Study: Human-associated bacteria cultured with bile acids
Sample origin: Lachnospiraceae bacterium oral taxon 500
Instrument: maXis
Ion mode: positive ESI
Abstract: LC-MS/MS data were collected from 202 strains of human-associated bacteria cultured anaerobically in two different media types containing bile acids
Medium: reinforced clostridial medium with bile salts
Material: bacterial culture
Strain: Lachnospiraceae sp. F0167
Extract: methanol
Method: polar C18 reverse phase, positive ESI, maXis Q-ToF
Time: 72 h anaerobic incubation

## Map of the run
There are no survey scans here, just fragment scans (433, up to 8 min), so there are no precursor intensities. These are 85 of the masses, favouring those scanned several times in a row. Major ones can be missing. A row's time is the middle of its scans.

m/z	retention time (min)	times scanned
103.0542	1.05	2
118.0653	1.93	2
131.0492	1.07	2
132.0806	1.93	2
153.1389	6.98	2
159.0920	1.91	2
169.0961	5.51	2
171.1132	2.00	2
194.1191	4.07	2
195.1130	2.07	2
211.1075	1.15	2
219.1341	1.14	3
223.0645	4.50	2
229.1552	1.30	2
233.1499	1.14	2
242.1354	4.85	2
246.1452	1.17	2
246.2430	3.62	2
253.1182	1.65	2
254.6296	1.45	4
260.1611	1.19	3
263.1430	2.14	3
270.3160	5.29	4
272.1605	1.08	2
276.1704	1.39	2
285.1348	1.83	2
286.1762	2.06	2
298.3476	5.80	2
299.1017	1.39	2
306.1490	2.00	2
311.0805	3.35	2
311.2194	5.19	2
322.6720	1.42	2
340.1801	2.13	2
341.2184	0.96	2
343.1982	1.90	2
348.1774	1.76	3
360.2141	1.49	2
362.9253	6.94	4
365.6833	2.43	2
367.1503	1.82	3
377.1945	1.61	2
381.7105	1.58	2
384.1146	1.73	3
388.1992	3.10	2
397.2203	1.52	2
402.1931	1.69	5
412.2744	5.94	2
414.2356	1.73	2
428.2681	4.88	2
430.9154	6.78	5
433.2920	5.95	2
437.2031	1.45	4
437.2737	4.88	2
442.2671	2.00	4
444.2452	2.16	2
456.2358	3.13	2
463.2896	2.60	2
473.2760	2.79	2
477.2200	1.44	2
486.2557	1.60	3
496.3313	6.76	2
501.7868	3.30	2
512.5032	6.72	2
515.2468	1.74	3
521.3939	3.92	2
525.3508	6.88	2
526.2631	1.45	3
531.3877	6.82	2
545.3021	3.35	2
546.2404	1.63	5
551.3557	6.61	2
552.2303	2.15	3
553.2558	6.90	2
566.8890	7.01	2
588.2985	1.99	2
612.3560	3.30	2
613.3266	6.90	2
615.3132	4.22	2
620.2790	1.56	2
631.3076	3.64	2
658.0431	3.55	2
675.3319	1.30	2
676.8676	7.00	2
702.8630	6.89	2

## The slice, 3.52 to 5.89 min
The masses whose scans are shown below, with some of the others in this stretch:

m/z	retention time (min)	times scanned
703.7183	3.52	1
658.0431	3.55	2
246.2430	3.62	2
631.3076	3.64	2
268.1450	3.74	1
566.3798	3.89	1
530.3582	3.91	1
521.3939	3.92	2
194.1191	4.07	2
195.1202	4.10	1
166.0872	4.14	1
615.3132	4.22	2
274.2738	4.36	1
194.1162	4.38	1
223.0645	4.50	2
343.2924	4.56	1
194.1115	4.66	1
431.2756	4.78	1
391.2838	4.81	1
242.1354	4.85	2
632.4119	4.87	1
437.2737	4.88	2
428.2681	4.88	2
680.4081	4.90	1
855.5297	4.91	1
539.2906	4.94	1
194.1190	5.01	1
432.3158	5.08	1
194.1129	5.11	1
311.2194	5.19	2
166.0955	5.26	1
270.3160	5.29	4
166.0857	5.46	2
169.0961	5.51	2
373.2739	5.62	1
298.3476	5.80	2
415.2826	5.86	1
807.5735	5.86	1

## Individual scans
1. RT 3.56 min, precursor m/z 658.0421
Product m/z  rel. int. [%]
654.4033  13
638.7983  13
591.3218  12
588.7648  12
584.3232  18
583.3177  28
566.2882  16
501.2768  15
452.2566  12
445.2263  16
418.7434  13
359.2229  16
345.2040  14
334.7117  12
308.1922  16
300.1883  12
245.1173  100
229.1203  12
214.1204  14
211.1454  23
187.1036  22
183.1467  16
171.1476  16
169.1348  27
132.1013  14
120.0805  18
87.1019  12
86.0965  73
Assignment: Small ions: 120.0805 C8H10N+, 86.0965 C5H12N+. Commonly read as 120.0805 (phenylalanine immonium), 86.0965 (leucine or isoleucine immonium), though other structures fit.

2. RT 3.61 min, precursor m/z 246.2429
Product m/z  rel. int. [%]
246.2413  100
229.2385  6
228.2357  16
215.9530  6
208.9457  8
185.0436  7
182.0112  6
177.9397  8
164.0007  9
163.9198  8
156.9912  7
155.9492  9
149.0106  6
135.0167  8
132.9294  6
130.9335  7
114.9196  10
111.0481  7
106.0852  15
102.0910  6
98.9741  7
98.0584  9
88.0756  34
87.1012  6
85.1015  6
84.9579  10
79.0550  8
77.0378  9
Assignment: The ion is C14H32NO2+.

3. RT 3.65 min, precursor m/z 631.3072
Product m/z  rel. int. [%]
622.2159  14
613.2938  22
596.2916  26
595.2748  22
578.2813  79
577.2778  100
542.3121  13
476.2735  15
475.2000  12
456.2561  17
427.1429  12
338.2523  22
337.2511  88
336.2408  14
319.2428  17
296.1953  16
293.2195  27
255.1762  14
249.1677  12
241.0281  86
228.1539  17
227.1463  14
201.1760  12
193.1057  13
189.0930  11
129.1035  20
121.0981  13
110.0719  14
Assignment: Best formula C29H37F3N10O3 as [M+H]+; not identified further.
Peaks: 613.2938 C29H36F3N10O2+; 596.2916 C29H36F2N9O3+; 577.2778 C29H32F3N10+; 542.3121 C28H37F3N8+•; 475.2000 C21H25F2N8O3+; 227.1463 C10H21F2O3+; 201.1760 C11H22FN2+; 189.0930 C9H14FO3+; 121.0981 C4H13N2O2+

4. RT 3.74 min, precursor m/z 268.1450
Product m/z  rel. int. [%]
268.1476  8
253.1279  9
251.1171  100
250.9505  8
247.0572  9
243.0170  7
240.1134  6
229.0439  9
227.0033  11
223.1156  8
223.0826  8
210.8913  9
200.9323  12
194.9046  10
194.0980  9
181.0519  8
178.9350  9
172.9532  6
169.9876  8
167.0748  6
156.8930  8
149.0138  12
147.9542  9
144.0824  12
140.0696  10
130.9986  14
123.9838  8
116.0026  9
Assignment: Ion C16H18N3O+, likely [M+H]+ of C16H17N3O; structure open.
Peaks: 268.1476 C16H18N3O+ precursor; 251.1171 C16H15N2O+; 240.1134 C14H14N3O+

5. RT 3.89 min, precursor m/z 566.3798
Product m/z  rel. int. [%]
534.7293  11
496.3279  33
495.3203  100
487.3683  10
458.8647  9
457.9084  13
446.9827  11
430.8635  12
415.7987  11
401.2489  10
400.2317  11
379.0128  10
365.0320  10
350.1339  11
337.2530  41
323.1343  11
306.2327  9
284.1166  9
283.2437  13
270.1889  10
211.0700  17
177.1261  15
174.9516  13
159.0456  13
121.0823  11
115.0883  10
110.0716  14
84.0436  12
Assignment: Tentative composition C30H52N3O7+.
Peaks: 496.3279 C27H46NO7+; 495.3203 C30H43N2O4+; 400.2317 C20H34NO7+; 283.2437 C21H31+; 177.1261 C10H15N3+•; 110.0716 C5H8N3+; 84.0436 C4H6NO+

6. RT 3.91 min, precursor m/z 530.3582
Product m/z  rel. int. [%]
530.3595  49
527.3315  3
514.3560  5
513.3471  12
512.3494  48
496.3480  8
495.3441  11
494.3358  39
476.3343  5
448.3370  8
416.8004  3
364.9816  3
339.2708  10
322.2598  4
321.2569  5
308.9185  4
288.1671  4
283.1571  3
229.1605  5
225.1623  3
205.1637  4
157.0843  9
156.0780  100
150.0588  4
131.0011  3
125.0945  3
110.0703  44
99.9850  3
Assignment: Neutral formula C30H47N3O5 ([M+H]+); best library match His-DCA, SMILES CC(CCC(=O)NC(Cc1c[nH]cn1)C(=O)O)C1CCC2C3CCC4CC(O)CCC4(C)C3CC(O)C12C. Ambiguous: His-HDCA (CC(CCC(=O)NC(Cc1c[nH]cn1)C(=O)O)C1CCC2C3CC(O)C4CC(O)CCC4(C)C3CCC12C) fits too.
Peaks: 530.3595 C30H48N3O5+ precursor; 512.3494 C30H46N3O4+; 495.3441 C30H45N3O3+•; 494.3358 C30H44N3O3+; 322.2598 C16H36NO5+; 321.2569 C24H33+

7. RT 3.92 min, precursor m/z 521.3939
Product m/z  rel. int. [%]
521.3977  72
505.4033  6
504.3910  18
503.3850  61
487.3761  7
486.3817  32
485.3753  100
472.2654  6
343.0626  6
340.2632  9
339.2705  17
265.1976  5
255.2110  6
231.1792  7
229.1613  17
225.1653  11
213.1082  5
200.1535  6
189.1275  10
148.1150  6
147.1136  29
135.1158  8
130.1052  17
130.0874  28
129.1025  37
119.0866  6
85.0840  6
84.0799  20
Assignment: Tentative: Lys-DCA (C30H52N2O5, [M+H]+), CC(CCC(=O)NC(CCCCN)C(=O)O)C1CCC2C3CCC4CC(O)CCC4(C)C3CC(O)C12C, or a close isomer. The spectrum does not separate it from Lys-CDCA (CC(CCC(=O)NC(CCCCN)C(=O)O)C1CCC2C3C(O)CC4CC(O)CCC4(C)C3CCC12C).
Peaks: 521.3977 C30H53N2O5+ precursor; 503.3850 C30H51N2O4+; 486.3817 C30H50N2O3+•; 485.3753 C30H49N2O3+; 225.1653 C17H21+; 147.1136 C6H15N2O2+; 129.1025 C6H13N2O+; 119.0866 C9H11+; 84.0799 C5H10N+

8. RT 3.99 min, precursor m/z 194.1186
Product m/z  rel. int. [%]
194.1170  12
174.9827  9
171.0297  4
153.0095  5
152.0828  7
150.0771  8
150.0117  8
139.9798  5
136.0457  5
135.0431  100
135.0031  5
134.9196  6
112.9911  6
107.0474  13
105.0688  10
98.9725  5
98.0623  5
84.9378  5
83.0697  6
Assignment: The ion is C11H16NO2+. A better scan would help confirm this.

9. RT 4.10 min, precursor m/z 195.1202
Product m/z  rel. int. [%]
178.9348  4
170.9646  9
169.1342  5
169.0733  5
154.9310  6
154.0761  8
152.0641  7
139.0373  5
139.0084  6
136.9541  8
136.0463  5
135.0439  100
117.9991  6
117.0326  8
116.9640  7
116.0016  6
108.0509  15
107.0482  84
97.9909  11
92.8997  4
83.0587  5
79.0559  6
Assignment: Tentative composition C11H16NO2+. The selected precursor is its M+1 isotope peak.

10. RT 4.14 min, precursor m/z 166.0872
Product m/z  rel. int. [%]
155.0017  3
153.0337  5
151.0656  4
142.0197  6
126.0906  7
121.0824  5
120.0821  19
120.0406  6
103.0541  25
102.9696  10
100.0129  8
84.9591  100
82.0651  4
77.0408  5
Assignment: Mass differences fit CH2O2 to 120.0821. Small ions: 103.0541 C8H7+.

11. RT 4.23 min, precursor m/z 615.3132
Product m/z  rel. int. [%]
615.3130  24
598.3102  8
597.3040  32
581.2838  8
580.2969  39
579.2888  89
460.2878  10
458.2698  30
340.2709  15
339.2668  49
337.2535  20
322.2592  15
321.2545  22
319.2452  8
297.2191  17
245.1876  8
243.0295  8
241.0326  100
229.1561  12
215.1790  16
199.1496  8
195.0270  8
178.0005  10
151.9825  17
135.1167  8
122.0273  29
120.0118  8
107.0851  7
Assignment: Ion C30H51N2O7S2+, likely [M+H]+ of C30H50N2O7S2; structure open.
Peaks: 615.3130 C30H51N2O7S2+ precursor; 597.3040 C30H49N2O6S2+; 460.2878 C27H42NO3S+; 339.2668 C24H35O+; 322.2592 C16H36NO5+; 321.2545 C19H33N2O2+; 319.2452 C21H35S+; 297.2191 C16H29N2O3+; 245.1876 C12H25N2O3+; 229.1561 C11H21N2O3+; 215.1790 C16H23+; 151.9825 C2H2NO7+; 135.1167 C10H15+; 122.0273 C3H8NO2S+; 120.0118 C3H6NO2S+; 107.0851 C8H11+
Possible structures for C30H50N2O7S2 [M+H]+ (probability): CC(CCC(=O)NC(CSSCC(N)C(=O)O)C(=O)O)C1CCC2C3CCC4CC(O)CCC4(C)C3CC(O)C12C (in silico) (0.23); other (0.77)

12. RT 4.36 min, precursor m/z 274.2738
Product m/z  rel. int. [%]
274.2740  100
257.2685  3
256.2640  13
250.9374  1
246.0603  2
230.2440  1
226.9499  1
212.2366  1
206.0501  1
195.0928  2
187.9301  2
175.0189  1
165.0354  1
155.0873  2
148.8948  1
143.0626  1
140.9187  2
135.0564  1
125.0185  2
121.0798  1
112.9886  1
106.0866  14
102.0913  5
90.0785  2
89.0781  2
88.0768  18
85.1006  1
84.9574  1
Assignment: [M+H]+ of C16H35NO2; a weak lead is Lauryldiethanolamine, CCCCCCCCCCCCN(CCO)CCO or something close to it.
Peaks: 274.2740 C16H36NO2+ precursor; 256.2640 C16H34NO+; 212.2366 C14H30N+; 106.0866 C4H12NO2+; 102.0913 C5H12NO+; 88.0768 C4H10NO+; 85.1006 C6H13+

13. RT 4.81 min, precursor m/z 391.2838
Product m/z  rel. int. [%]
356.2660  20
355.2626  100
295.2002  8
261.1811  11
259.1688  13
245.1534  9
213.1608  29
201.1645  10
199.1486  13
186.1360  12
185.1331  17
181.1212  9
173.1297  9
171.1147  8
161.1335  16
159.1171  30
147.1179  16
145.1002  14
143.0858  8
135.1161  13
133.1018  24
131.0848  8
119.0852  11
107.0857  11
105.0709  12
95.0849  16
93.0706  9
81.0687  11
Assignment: The ion is C24H39O4+. Class: Steroids and steroid derivatives.
Peaks: 355.2626 C24H35O2+; 259.1688 C17H23O2+; 245.1534 C16H21O2+; 201.1645 C15H21+; 199.1486 C15H19+; 185.1331 C14H17+; 161.1335 C12H17+; 159.1171 C12H15+; 147.1179 C11H15+; 143.0858 C11H11+; 135.1161 C10H15+; 133.1018 C10H13+; 131.0848 C10H11+; 119.0852 C9H11+; 107.0857 C8H11+; 105.0709 C8H9+; 95.0849 C7H11+; 93.0706 C7H9+

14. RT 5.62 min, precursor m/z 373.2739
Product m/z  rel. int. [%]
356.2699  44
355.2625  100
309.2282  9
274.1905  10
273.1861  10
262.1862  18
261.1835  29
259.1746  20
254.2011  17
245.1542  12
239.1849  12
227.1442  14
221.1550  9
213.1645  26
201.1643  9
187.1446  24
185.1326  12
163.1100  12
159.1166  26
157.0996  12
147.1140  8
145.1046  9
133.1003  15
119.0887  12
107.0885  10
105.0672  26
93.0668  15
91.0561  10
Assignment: The ion is C24H37O3+.
Peaks: 356.2699 C24H36O2+•; 355.2625 C24H35O2+; 273.1861 C18H25O2+; 245.1542 C16H21O2+; 227.1442 C16H19O+; 221.1550 C14H21O2+; 213.1645 C16H21+; 201.1643 C15H21+; 185.1326 C14H17+; 159.1166 C12H15+; 133.1003 C10H13+

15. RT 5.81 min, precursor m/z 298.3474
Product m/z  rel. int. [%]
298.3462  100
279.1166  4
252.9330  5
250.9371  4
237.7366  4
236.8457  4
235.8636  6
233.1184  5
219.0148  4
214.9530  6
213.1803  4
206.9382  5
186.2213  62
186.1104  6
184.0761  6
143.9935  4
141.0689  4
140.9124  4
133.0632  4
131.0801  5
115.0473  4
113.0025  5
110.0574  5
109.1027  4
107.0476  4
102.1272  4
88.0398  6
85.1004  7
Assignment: The ion is C20H44N+.
Peaks: 298.3462 C20H44N+ precursor; 186.2213 C12H28N+; 102.1272 C6H16N+; 85.1004 C6H13+

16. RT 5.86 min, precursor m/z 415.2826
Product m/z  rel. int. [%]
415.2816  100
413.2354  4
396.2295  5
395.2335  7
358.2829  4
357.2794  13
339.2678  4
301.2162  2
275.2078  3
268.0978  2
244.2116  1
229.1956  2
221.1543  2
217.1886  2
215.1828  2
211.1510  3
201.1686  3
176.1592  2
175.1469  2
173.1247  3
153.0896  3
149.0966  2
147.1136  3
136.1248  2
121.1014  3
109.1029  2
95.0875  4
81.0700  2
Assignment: [M+Na]+ of C24H40O4; probably Deoxycholic acid, CC(CCC(=O)O)C1CCC2C3CCC4CC(O)CCC4(C)C3CC(O)C12C or a near isomer.

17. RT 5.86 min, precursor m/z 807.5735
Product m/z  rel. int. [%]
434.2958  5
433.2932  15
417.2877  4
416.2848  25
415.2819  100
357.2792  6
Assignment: Appears at about the same time as scan 16, and together they fit one molecule, C24H40O4, as [M+Na]+ there and [2M+Na]+ here. So this ion is probably C48H80NaO8+.
Peaks: 415.2819 C24H40NaO4+; 357.2792 C24H37O2+

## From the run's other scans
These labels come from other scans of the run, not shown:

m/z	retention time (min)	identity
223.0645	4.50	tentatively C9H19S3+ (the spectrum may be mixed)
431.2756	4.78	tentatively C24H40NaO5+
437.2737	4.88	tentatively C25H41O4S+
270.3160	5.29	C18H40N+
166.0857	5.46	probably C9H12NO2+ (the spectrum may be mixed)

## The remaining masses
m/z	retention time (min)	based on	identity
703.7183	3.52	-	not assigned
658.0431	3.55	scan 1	not assigned
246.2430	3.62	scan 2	probably C14H32NO2+
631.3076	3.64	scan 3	probably C29H37F3N10O3 [M+H]+
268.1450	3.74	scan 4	probably C16H17N3O [M+H]+
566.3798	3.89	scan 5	tentatively C30H52N3O7+
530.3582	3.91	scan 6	putatively His-DCA or an isomer, C30H47N3O5 [M+H]+
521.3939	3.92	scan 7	tentatively Lys-DCA or an isomer, C30H52N2O5 [M+H]+
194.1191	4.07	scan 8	probably C11H16NO2+
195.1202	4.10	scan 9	perhaps an isotope peak of C11H16NO2+
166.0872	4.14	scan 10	not assigned
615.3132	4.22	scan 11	probably C30H50N2O7S2 [M+H]+
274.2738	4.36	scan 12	tentatively Lauryldiethanolamine or an isomer, C16H35NO2 [M+H]+, usually a lab contaminant
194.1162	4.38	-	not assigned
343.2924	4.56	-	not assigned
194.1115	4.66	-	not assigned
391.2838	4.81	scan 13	C24H39O4+
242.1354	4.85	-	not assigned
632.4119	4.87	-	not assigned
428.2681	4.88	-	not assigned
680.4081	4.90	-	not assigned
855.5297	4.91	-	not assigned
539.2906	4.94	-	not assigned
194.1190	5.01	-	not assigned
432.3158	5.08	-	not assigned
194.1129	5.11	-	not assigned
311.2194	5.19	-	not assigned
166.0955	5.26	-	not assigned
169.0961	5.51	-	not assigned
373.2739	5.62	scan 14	C24H37O3+
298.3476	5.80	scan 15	C20H44N+
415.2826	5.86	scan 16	likely Deoxycholic acid or an isomer, C24H40O4 [M+Na]+
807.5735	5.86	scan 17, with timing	probably [2M+Na]+ of the molecule that gives 415.2826 (likely Deoxycholic acid or an isomer)

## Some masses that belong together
- At 5.86 min, 2 masses probably come from one molecule, likely Deoxycholic acid or an isomer (C24H40O4): 415.2826 [M+Na]+ and 807.5735 [2M+Na]+.